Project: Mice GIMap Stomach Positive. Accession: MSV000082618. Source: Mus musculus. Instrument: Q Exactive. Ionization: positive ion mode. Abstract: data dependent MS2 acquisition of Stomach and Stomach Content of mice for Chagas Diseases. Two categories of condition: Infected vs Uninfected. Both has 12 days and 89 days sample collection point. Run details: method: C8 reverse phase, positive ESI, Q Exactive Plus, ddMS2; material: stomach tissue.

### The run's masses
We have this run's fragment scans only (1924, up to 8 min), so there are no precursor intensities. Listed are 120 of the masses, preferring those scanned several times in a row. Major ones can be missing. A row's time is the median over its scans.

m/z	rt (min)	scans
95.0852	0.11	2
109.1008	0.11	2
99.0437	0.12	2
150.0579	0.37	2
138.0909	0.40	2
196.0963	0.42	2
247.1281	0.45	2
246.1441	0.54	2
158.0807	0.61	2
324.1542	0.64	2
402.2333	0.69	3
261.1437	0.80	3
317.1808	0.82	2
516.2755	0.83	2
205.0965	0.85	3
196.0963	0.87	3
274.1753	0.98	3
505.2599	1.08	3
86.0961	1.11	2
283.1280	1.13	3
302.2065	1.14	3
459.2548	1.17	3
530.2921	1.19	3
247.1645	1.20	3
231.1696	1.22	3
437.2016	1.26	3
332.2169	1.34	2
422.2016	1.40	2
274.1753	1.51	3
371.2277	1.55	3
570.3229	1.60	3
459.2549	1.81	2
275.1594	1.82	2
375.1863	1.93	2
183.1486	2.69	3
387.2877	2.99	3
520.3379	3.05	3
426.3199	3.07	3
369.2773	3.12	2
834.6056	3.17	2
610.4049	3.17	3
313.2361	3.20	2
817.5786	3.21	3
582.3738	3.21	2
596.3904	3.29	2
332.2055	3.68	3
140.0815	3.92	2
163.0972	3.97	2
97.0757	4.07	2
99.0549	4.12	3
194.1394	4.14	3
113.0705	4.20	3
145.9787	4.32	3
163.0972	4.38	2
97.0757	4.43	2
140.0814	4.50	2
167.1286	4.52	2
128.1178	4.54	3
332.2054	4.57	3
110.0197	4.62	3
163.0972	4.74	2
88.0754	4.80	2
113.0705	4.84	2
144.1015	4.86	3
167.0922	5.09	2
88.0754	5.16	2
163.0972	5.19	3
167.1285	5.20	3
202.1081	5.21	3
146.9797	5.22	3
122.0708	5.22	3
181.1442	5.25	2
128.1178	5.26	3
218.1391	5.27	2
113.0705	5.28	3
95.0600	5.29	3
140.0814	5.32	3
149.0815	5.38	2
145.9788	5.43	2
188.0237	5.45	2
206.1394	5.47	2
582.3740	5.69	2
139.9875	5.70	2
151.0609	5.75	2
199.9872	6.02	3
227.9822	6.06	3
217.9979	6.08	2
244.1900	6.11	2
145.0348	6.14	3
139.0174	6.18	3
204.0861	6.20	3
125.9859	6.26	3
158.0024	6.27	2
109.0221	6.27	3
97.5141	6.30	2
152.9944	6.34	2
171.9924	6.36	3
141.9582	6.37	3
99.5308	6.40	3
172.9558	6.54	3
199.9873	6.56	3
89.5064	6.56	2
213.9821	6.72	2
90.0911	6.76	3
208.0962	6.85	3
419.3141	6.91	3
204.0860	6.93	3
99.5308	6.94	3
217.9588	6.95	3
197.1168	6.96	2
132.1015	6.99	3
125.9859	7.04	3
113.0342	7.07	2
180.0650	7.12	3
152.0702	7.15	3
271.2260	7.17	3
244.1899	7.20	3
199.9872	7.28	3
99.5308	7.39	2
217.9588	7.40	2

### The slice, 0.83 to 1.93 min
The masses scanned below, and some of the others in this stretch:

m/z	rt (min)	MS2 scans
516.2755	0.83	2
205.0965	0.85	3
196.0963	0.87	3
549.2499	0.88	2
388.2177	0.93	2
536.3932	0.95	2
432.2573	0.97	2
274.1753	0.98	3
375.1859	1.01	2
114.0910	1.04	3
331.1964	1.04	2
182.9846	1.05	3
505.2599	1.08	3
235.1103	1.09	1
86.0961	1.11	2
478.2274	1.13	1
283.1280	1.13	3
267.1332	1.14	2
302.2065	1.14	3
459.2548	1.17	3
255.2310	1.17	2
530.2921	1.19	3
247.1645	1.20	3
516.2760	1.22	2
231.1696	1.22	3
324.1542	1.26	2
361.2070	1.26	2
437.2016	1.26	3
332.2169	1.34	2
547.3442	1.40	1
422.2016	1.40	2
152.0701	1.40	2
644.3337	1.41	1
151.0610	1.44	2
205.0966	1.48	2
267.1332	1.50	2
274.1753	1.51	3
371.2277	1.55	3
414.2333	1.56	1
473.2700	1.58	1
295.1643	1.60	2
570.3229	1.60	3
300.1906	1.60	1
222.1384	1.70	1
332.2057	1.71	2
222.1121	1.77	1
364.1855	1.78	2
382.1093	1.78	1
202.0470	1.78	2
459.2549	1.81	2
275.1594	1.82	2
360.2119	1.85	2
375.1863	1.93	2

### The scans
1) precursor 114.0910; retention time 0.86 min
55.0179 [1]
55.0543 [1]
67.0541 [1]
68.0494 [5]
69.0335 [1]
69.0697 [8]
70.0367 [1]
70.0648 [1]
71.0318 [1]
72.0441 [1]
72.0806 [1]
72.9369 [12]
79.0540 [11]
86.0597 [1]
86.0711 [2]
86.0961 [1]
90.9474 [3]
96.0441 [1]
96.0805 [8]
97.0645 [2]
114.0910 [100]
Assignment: Tentatively Caprolactam, OC1=NCCCCC1 (C6H11NO, [M+H]+). Confidence 0.53.
Structure candidates, most likely first: Caprolactam, OC1=NCCCCC1 as [M+H]+ 0.53; Aminocaproic acid, NCCCCCC(=O)O as [M+H-H2O]+ 0.04; none of these 0.43
Peak assignments: 55.0179 C3H3O+ (C3H9N lost); 55.0543 C4H7+ (C2H5NO lost); 67.0541 C5H7+ (CH5NO lost); 68.0494 C4H6N+ (C2H6O lost); 69.0335 C4H5O+ (C2H7N lost); 69.0697 C5H9+ (CH3NO lost); 70.0648 C4H8N+ (C2H4O lost); 72.0441 C3H6NO+ (C3H6 lost); 72.0806 C4H10N+ (C2H2O lost); 79.0540 C6H7+ (H2O + NH3 lost); 86.0597 C4H8NO+ (C2H4 lost); 86.0961 C5H12N+ (CO lost); 96.0805 C6H10N+ (H2O lost); 97.0645 C6H9O+ (NH3 lost); 114.0910 C6H12NO+ precursor

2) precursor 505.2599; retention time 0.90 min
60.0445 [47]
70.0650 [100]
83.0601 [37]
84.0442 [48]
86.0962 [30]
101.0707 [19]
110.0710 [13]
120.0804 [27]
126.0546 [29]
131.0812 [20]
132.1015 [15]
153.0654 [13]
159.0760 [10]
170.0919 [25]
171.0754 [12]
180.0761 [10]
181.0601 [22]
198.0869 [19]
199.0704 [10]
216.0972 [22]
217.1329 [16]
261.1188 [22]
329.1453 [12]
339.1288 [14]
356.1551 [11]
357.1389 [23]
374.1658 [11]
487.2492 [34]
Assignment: Likely formula C20H36N6O9 ([M+H]+, ion C20H37N6O9+). Confidence 0.98.
Structure candidates for C20H36N6O9 [M+H]+, most likely first: CC(C)CC(NC(=O)C(C)NC(=O)C(CO)NC(=O)C(CO)NC(=O)C(N)CCC(N)=O)C(=O)O (in silico) 0.15; none of these 0.85
Peak assignments: 60.0445 C2H6NO+; 70.0650 C4H8N+; 83.0601 C4H7N2+; 84.0442 C4H6NO+; 86.0962 C5H12N+; 101.0707 C4H9N2O+; 110.0710 C5H8N3+; 120.0804 C8H10N+; 126.0546 C6H8NO2+; 131.0812 C5H11N2O2+; 132.1015 C6H14NO2+; 153.0654 C7H9N2O2+; 159.0760 C6H11N2O3+; 170.0919 C7H12N3O2+; 171.0754 C7H11N2O3+; 180.0761 C8H10N3O2+; 181.0601 C8H9N2O3+; 198.0869 C8H12N3O3+; 199.0704 C8H11N2O4+; 216.0972 C8H14N3O4+; 217.1329 C13H17N2O+; 261.1188 C9H17N4O5+; 329.1453 C13H21N4O6+ (C7H16N2O3 lost); 356.1551 C14H22N5O6+ (C6H15NO3 lost); 357.1389 C14H21N4O7+ (C6H16N2O2 lost); 374.1658 C14H24N5O7+ (C6H13NO2 lost); 487.2492 C20H35N6O8+ (H2O lost)

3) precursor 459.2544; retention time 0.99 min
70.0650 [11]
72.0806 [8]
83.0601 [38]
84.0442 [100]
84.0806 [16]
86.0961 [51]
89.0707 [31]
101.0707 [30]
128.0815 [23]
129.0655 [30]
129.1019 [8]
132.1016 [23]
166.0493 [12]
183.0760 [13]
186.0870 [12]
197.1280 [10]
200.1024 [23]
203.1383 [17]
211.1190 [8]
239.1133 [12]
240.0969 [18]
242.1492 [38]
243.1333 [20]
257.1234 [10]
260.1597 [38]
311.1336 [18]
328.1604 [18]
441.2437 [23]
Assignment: Likely formula C19H34N6O7 ([M+H]+, ion C19H35N6O7+). Confidence 0.89.
Peak assignments: 70.0650 C4H8N+; 72.0806 C4H10N+; 83.0601 C4H7N2+; 84.0442 C4H6NO+; 84.0806 C5H10N+; 86.0961 C5H12N+; 89.0707 C3H9N2O+; 101.0707 C4H9N2O+; 128.0815 C5H10N3O+; 129.0655 C5H9N2O2+; 129.1019 C6H13N2O+; 132.1016 C6H14NO2+; 166.0493 C8H8NO3+; 183.0760 C8H11N2O3+; 186.0870 C7H12N3O3+; 197.1280 C10H17N2O2+; 200.1024 C8H14N3O3+; 203.1383 C9H19N2O3+; 211.1190 C9H15N4O2+; 239.1133 C10H15N4O3+; 240.0969 C10H14N3O4+; 242.1492 C11H20N3O3+; 243.1333 C11H19N2O4+; 257.1234 C10H17N4O4+; 260.1597 C11H22N3O4+ (C8H13N3O3 lost); 311.1336 C13H19N4O5+ (C6H16N2O2 lost); 328.1604 C13H22N5O5+ (C6H13NO2 lost); 441.2437 C19H33N6O6+ (H2O lost)

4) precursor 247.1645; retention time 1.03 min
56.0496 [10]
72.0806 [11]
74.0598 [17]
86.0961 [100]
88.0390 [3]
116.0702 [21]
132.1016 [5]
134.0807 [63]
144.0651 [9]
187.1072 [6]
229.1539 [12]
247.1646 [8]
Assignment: Level 3: related to the [M+H]+ ion of Leu-Glu, CC(C)CC(N)C(=O)NC(CCC(=O)O)C(=O)O, with +H2 -O (-13.9793 Da). Ion C11H23N2O4+, neutral C11H22N2O4. Treat the relationship as a lead only.
Peak assignments: 72.0806 C4H10N+ (C7H13NO4 lost); 86.0961 C5H12N+ (C6H11NO4 lost); 116.0702 C5H10NO2+ (C6H13NO2 lost); 134.0807 C5H12NO3+ (C6H11NO lost); 229.1539 C11H21N2O3+ (H2O lost); 247.1646 C11H23N2O4+ precursor

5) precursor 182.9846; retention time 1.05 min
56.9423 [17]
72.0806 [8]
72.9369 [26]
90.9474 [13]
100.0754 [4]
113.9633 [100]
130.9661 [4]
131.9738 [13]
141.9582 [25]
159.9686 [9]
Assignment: Reads as inorganic or metal-containing ion. Confidence 0.80.

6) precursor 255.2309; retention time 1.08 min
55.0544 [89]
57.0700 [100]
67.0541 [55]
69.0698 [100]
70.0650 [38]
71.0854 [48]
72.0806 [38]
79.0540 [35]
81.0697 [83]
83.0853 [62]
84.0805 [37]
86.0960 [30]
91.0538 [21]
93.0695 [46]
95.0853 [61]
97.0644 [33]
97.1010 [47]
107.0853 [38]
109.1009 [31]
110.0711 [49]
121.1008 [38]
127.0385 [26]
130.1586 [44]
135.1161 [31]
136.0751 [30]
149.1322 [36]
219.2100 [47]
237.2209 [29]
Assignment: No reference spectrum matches. No confident formula. Precursor loses H2O to 237.2209, 2 H2O to 219.2100. Small ions: 110.0711 C5H8N3+, 109.1009 C8H13+, 97.1010 C7H13+, 97.0644 C6H9O+, 95.0853 C7H11+, 83.0853 C6H11+, 81.0697 C6H9+, 71.0854 C5H11+, 69.0698 C5H9+, 67.0541 C5H7+, 57.0700 C4H9+, 55.0544 C4H7+. Commonly read as 110.0711 (histidine immonium), though other structures fit.

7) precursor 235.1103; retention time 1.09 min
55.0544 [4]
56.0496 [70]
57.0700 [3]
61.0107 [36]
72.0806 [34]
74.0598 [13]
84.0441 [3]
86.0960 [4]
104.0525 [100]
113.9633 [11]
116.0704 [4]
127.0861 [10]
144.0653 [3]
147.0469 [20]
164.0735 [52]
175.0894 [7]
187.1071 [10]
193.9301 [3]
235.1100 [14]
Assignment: Likely formula C9H18N2O3S ([M+H]+, ion C9H19N2O3S+). Confidence 0.97. Likely class: Carboxylic acids and derivatives.
Structure candidates for C9H18N2O3S [M+H]+, most likely first: COC(=O)C(CCSC)NC(=O)C(C)N (in silico) 0.20; none of these 0.80
Peak assignments: 55.0544 C4H7+ (C5H12N2O3S lost); 56.0496 C3H6N+ (C6H13NO3S lost); 61.0107 C2H5S+ (C7H14N2O3 lost); 72.0806 C4H10N+ (C5H9NO3S lost); 74.0598 C3H8NO+ (C6H11NO2S lost); 86.0960 C5H12N+ (C4H7NO3S lost); 104.0525 C4H10NS+ (C5H9NO3 lost); 113.9633 C3NO2S+; 127.0861 C6H11N2O+ (C3H8O2S lost); 147.0469 C6H11O2S+ (C3H8N2O lost); 164.0735 C6H14NO2S+ (C3H5NO lost); 175.0894 C7H15N2OS+ (C2H4O2 lost); 187.1071 C8H15N2O3+ (CH4S lost); 235.1100 C9H19N2O3S+ precursor

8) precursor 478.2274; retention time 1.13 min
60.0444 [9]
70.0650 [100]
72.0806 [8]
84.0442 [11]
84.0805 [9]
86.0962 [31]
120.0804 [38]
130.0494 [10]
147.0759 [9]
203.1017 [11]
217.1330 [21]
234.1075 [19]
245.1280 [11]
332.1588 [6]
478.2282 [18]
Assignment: Likely formula C22H31N5O7 ([M+H]+, ion C22H32N5O7+). Confidence 0.99. Likely class: Polypeptides.
Structure candidates for C22H31N5O7 [M+H]+, most likely first: NC(=O)CCC(NC(=O)C(CO)NC(=O)C(Cc1ccccc1)NC(=O)C1CCCN1)C(=O)O (in silico) 0.22; none of these 0.78
Peak assignments: 60.0444 C2H6NO+; 70.0650 C4H8N+; 72.0806 C4H10N+; 84.0442 C4H6NO+; 84.0805 C5H10N+; 86.0962 C5H12N+; 120.0804 C8H10N+; 130.0494 C5H8NO3+; 147.0759 C5H11N2O3+; 203.1017 C8H15N2O4+; 217.1330 C13H17N2O+; 234.1075 C8H16N3O5+; 245.1280 C14H17N2O2+; 332.1588 C17H22N3O4+ (C5H10N2O3 lost); 478.2282 C22H32N5O7+ precursor

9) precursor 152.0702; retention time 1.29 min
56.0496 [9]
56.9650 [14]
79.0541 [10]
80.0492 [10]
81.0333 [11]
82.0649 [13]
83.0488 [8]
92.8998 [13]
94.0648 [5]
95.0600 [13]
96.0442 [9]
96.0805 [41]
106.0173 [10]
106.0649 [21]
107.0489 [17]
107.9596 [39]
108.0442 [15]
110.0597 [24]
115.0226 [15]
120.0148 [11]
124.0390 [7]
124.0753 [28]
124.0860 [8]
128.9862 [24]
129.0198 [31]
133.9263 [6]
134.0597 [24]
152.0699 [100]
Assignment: Composition C8H10NO2+; not identified further. Confidence 0.99.
Structure candidates for C8H9NO2 [M+H]+, most likely first: 1,2,3,6-Tetrahydrophthalimide, O=C1NC(=O)C2CC=CCC12 0.14; 4,5,6,7-tetrahydroisoindole-1,3-dione, O=C1NC(=O)C2=C1CCCC2 0.14; none of these 0.72
Peak assignments: 56.0496 C3H6N+ (C5H4O2 lost); 79.0541 C6H7+ (C2H3NO2 lost); 80.0492 C5H6N+ (C3H4O2 lost); 81.0333 C5H5O+ (C3H5NO lost); 82.0649 C5H8N+ (C3H2O2 lost); 83.0488 C5H7O+ (C3H3NO lost); 94.0648 C6H8N+ (C2H2O2 lost); 96.0442 C5H6NO+ (C3H4O lost); 96.0805 C6H10N+ (C2O2 lost); 106.0649 C7H8N+ (CH2O2 lost); 107.0489 C7H7O+ (CH3NO lost); 108.0442 C6H6NO+ (C2H4O lost); 110.0597 C6H8NO+ (C2H2O lost); 124.0390 C6H6NO2+ (C2H4 lost); 124.0753 C7H10NO+ (CO lost); 134.0597 C8H8NO+ (H2O lost); 152.0699 C8H10NO2+ precursor

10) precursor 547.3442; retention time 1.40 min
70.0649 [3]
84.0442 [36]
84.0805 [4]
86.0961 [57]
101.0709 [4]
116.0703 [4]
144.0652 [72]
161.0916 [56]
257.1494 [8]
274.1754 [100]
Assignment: Composition C24H47N6O8+; not identified further. Confidence 0.99. Likely class: Carboxylic acids and derivatives.
Peak assignments: 84.0442 C4H6NO+; 86.0961 C5H12N+; 116.0703 C5H10NO2+; 144.0652 C6H10NO3+; 161.0916 C6H13N2O3+; 274.1754 C12H24N3O4+

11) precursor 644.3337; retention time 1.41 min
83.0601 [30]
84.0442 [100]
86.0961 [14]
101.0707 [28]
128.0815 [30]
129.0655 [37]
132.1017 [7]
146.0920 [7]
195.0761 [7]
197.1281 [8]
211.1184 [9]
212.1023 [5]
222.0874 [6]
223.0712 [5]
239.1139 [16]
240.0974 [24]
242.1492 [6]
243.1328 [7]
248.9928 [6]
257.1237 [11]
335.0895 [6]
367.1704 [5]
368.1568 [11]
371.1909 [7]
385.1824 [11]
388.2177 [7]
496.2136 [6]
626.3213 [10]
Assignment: Likely formula C26H45N9O10 ([M+H]+, ion C26H46N9O10+). Confidence 0.97. Likely class: Carboxylic acids and derivatives.
Structure candidates for C26H45N9O10 [M+H]+, most likely first: CC(C)CC(NC(=O)C(CCC(N)=O)NC(=O)C(CCC(N)=O)NC(=O)C(CCC(N)=O)NC(=O)C(N)CCC(N)=O)C(=O)O (in silico) 0.19; none of these 0.81
Peak assignments: 83.0601 C4H7N2+; 84.0442 C4H6NO+; 86.0961 C5H12N+; 101.0707 C4H9N2O+; 128.0815 C5H10N3O+; 129.0655 C5H9N2O2+; 132.1017 C6H14NO2+; 146.0920 C5H12N3O2+; 195.0761 C9H11N2O3+; 197.1281 C10H17N2O2+; 211.1184 C9H15N4O2+; 212.1023 C9H14N3O3+; 222.0874 C10H12N3O3+; 239.1139 C10H15N4O3+; 240.0974 C10H14N3O4+; 242.1492 C11H20N3O3+; 243.1328 C11H19N2O4+; 257.1237 C10H17N4O4+; 368.1568 C17H24N2O7+•; 385.1824 C15H25N6O6+; 496.2136 C20H30N7O8+ (C6H16N2O2 lost)

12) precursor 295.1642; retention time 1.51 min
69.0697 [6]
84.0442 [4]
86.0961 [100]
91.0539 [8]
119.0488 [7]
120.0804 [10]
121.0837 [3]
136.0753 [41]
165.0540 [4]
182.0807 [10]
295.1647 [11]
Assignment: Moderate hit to Ile-Tyr, CCC(C)C(N)C(=O)NC(Cc1ccc(O)cc1)C(=O)O; C15H22N2O4 as [M+H]+. The formula is firmer than the structure.
Peak assignments: 86.0961 C5H12N+; 91.0539 C7H7+; 119.0488 C8H7O+ (C7H16N2O3 lost); 120.0804 C8H10N+ (C7H13NO4 lost); 136.0753 C8H10NO+ (C7H13NO3 lost); 165.0540 C9H9O3+ (C6H14N2O lost); 182.0807 C9H12NO3+ (C6H11NO lost); 295.1647 C15H23N2O4+ precursor

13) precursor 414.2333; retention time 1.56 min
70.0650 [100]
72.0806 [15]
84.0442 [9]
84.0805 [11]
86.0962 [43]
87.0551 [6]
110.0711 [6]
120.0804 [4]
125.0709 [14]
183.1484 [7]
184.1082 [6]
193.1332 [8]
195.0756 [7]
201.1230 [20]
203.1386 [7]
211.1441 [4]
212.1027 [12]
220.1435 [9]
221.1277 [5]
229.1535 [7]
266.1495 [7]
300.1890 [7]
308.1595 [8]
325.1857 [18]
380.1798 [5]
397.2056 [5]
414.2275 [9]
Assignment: Likely formula C18H31N5O6 ([M+H]+, ion C18H32N5O6+). Confidence 0.98.
Structure candidates for C18H31N5O6 [M+H]+, most likely first: CCC(C)C(NC(=O)C1CCCN1C(=O)C(N)CC(N)=O)C(=O)NC(C)C(=O)O (in silico) 0.08; CC(C)CC(NC(=O)C1CCCN1C(=O)C(N)CC(N)=O)C(=O)NC(C)C(=O)O (in silico) 0.07; none of these 0.85
Peak assignments: 70.0650 C4H8N+; 72.0806 C4H10N+; 84.0442 C4H6NO+; 84.0805 C5H10N+; 86.0962 C5H12N+; 87.0551 C3H7N2O+; 110.0711 C5H8N3+; 125.0709 C6H9N2O+; 183.1484 C10H19N2O+; 184.1082 C8H14N3O2+; 193.1332 C11H17N2O+; 195.0756 C9H11N2O3+; 201.1230 C9H17N2O3+; 203.1386 C9H19N2O3+; 212.1027 C9H14N3O3+; 220.1435 C12H18N3O+ (C6H14N2O5 lost); 221.1277 C12H17N2O2+ (C6H15N3O4 lost); 229.1535 C11H21N2O3+ (C7H11N3O3 lost); 266.1495 C13H20N3O3+ (C5H12N2O3 lost); 308.1595 C15H22N3O4+ (C3H10N2O2 lost); 325.1857 C15H25N4O4+ (C3H7NO2 lost)

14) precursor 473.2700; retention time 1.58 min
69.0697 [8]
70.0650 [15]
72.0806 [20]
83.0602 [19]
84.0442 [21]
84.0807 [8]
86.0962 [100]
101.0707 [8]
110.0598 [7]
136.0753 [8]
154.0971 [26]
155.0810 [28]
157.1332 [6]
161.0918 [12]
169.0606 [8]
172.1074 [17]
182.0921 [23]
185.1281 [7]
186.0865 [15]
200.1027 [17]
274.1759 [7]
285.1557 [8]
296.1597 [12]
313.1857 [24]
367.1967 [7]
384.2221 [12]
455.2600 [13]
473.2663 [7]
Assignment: Likely formula C20H36N6O7 ([M+H]+, ion C20H37N6O7+). Confidence 0.97. Likely class: Polypeptides.
Structure candidates for C20H36N6O7 [M+H]+, most likely first: CCC(C)C(NC(=O)C(C)NC(=O)C(N)CCC(N)=O)C(=O)NC(C)C(=O)NC(C)C(=O)O (in silico) 0.17; none of these 0.83
Peak assignments: 69.0697 C5H9+; 70.0650 C4H8N+; 72.0806 C4H10N+; 83.0602 C4H7N2+; 84.0442 C4H6NO+; 84.0807 C5H10N+; 86.0962 C5H12N+; 101.0707 C4H9N2O+; 110.0598 C6H8NO+; 136.0753 C8H10NO+; 154.0971 C7H12N3O+; 155.0810 C7H11N2O2+; 157.1332 C8H17N2O+; 161.0918 C6H13N2O3+; 169.0606 C7H9N2O3+; 172.1074 C7H14N3O2+; 182.0921 C8H12N3O2+; 185.1281 C9H17N2O2+; 186.0865 C7H12N3O3+; 200.1027 C8H14N3O3+; 274.1759 C12H24N3O4+ (C8H13N3O3 lost); 285.1557 C12H21N4O4+ (C8H16N2O3 lost); 296.1597 C14H22N3O4+ (C6H15N3O3 lost); 313.1857 C14H25N4O4+ (C6H12N2O3 lost); 367.1967 C17H27N4O5+ (C3H10N2O2 lost); 384.2221 C17H30N5O5+ (C3H7NO2 lost); 455.2600 C20H35N6O6+ (H2O lost); 473.2663 C20H37N6O7+ precursor

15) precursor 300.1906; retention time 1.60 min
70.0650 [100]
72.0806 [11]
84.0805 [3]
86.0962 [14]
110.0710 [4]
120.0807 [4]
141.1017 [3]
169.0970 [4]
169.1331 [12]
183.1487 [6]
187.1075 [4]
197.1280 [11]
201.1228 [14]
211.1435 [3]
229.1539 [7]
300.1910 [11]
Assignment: Likely formula C14H25N3O4 ([M+H]+, ion C14H26N3O4+). Confidence 0.97.
Peak assignments: 70.0650 C4H8N+; 72.0806 C4H10N+; 86.0962 C5H12N+; 110.0710 C5H8N3+ (C9H18O4 lost); 169.0970 C8H13N2O2+ (C6H13NO2 lost); 169.1331 C9H17N2O+ (C5H9NO3 lost); 183.1487 C10H19N2O+ (C4H7NO3 lost); 187.1075 C8H15N2O3+ (C6H11NO lost); 197.1280 C10H17N2O2+ (C4H9NO2 lost); 201.1228 C9H17N2O3+ (C5H9NO lost); 229.1539 C11H21N2O3+ (C3H5NO lost); 300.1910 C14H26N3O4+ precursor

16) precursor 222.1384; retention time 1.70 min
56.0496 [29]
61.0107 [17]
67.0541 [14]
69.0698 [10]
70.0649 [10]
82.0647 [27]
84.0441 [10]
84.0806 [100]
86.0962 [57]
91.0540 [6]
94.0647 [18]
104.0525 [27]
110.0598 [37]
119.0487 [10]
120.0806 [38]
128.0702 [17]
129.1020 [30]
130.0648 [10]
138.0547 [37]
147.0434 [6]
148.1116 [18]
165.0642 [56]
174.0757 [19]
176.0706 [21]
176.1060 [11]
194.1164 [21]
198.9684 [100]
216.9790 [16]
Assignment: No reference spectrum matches. No confident formula. Small ions: 129.1020 C6H13N2O+, 86.0962 C5H12N+, 84.0806 C5H10N+, 70.0649 C4H8N+, 69.0698 C5H9+, 56.0496 C3H6N+. Commonly read as 86.0962 (leucine or isoleucine immonium), 84.0806 (lysine or pipecolate immonium), though other structures fit.

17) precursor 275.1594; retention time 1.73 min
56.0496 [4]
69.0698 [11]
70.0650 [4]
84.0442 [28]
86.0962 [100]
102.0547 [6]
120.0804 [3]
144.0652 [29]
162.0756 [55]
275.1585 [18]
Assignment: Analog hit: Leu-Glu | CC(C)CC(N)C(=O)NC(CCC(=O)O)C(=O)O | [M+H]+ | delta +14.0157 | +CH2. So [M+H]+ of C12H22N2O5. Probably one more CH2 (methylated form or homolog); the site is not known. The scaffold is a hypothesis.
Peak assignments: 69.0698 C5H9+; 70.0650 C4H8N+; 84.0442 C4H6NO+ (C8H17NO4 lost); 86.0962 C5H12N+ (C7H11NO5 lost); 102.0547 C4H8NO2+ (C8H15NO3 lost); 144.0652 C6H10NO3+ (C6H13NO2 lost); 162.0756 C6H12NO4+ (C6H11NO lost); 275.1585 C12H23N2O5+ precursor

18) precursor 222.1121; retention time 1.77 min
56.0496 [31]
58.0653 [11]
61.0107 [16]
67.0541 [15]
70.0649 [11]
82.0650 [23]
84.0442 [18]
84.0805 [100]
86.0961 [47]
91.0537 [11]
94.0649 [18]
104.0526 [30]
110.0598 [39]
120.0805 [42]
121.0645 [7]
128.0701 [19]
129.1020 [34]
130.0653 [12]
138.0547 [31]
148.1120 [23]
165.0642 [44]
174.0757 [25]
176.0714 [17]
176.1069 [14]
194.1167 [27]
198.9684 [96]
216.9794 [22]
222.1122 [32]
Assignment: Composition C12H16NO3+; not identified further. Confidence 0.91.
Peak assignments: 56.0496 C3H6N+ (C9H10O3 lost); 58.0653 C3H8N+ (C9H8O3 lost); 67.0541 C5H7+ (C7H9NO3 lost); 70.0649 C4H8N+ (C8H8O3 lost); 82.0650 C5H8N+ (C7H8O3 lost); 84.0442 C4H6NO+ (C8H10O2 lost); 84.0805 C5H10N+ (C7H6O3 lost); 86.0961 C5H12N+ (C7H4O3 lost); 91.0537 C7H7+ (C5H9NO3 lost); 94.0649 C6H8N+ (C6H8O3 lost); 110.0598 C6H8NO+ (C6H8O2 lost); 120.0805 C8H10N+ (C4H6O3 lost); 121.0645 C8H9O+ (C4H7NO2 lost); 128.0701 C6H10NO2+ (C6H6O lost); 130.0653 C9H8N+ (C3H8O3 lost); 138.0547 C7H8NO2+ (C5H8O lost); 148.1120 C10H14N+ (C2H2O3 lost); 176.1069 C11H14NO+ (CH2O2 lost); 194.1167 C11H16NO2+ (CO lost); 222.1122 C12H16NO3+ precursor

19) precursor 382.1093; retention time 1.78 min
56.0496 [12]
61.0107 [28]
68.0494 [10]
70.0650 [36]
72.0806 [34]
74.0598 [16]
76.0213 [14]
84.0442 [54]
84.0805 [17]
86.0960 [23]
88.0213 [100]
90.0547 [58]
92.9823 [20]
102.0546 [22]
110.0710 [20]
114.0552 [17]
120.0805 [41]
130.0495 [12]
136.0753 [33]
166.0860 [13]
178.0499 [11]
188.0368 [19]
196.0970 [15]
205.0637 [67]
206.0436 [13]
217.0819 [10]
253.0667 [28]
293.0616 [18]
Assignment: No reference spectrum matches. Ranked ion formulas (unconfirmed): C21H20NO4S+, score 0.49. Precursor loses C5H7NO3 to 253.0667. Small ions: 166.0860 C9H12NO2+, 136.0753 C8H10NO+, 130.0495 C5H8NO3+, 120.0805 C8H10N+, 110.0710 C5H8N3+, 102.0546 C4H8NO2+, 90.0547 C3H8NO2+, 86.0960 C5H12N+, 84.0805 C5H10N+, 84.0442 C4H6NO+, 74.0598 C3H8NO+, 72.0806 C4H10N+, 70.0650 C4H8N+, 68.0494 C4H6N+, 56.0496 C3H6N+. Commonly read as 136.0753 (tyrosine immonium), 120.0805 (phenylalanine immonium), 110.0710 (histidine immonium), though other structures fit.

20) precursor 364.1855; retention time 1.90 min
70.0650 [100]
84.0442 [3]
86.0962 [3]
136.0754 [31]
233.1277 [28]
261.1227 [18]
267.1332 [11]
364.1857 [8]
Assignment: Likely formula C18H25N3O5 ([M+H]+, ion C18H26N3O5+). Confidence 0.99.
Peak assignments: 70.0650 C4H8N+; 136.0754 C8H10NO+; 233.1277 C13H17N2O2+ (C5H9NO3 lost); 261.1227 C14H17N2O3+ (C4H9NO2 lost); 267.1332 C13H19N2O4+ (C5H7NO lost); 364.1857 C18H26N3O5+ precursor

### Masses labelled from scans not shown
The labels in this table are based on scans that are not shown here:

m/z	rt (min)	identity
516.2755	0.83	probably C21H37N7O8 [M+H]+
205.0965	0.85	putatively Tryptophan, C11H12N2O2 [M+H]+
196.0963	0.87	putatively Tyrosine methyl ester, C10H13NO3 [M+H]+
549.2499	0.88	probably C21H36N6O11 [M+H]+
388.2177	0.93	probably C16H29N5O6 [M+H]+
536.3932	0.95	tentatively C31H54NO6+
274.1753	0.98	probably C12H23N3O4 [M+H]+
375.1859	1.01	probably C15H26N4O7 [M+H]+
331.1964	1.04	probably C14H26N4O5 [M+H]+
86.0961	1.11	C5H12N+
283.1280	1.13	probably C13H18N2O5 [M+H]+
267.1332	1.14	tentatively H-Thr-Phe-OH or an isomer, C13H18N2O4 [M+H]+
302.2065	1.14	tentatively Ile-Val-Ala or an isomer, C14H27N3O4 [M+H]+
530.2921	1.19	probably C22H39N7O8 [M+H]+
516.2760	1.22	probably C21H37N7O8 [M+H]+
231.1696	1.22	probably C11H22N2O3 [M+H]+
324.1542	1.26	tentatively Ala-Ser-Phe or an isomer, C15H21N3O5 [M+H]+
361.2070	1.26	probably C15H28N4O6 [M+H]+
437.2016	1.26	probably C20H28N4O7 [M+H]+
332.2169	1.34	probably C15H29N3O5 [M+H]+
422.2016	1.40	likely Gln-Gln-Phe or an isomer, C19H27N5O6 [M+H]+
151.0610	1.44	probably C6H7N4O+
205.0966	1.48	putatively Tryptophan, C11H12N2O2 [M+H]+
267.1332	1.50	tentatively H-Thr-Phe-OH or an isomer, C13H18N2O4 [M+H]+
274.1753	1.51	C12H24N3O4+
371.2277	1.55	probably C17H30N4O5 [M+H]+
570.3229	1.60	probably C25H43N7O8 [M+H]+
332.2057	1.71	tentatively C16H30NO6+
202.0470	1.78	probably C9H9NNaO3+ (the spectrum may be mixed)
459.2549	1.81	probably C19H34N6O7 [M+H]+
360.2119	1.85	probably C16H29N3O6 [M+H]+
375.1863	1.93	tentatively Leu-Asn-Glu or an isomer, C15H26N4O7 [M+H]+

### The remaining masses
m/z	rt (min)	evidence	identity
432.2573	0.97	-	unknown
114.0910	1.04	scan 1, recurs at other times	tentatively Caprolactam, C6H11NO [M+H]+, usually a lab contaminant (perhaps background, or a peak's tail)
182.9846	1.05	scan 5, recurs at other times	probably an inorganic or metal-containing ion (perhaps background, or a peak's tail)
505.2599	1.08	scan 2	probably C20H36N6O9 [M+H]+
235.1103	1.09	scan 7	probably C9H18N2O3S [M+H]+
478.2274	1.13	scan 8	probably C22H31N5O7 [M+H]+
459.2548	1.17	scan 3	probably C19H34N6O7 [M+H]+
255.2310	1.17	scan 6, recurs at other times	unknown (perhaps background, or a peak's tail)
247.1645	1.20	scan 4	probably C11H22N2O4 [M+H]+
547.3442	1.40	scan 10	C24H47N6O8+
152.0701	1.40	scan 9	C8H10NO2+
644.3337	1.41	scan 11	probably C26H45N9O10 [M+H]+
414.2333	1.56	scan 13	probably C18H31N5O6 [M+H]+
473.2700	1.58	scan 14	probably C20H36N6O7 [M+H]+
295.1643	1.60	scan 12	tentatively Ile-Tyr or an isomer, C15H22N2O4 [M+H]+
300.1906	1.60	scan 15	probably C14H25N3O4 [M+H]+
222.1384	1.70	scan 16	unknown
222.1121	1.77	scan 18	C12H16NO3+
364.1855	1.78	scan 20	probably C18H25N3O5 [M+H]+
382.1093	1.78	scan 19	unknown
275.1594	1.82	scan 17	probably C12H22N2O5 [M+H]+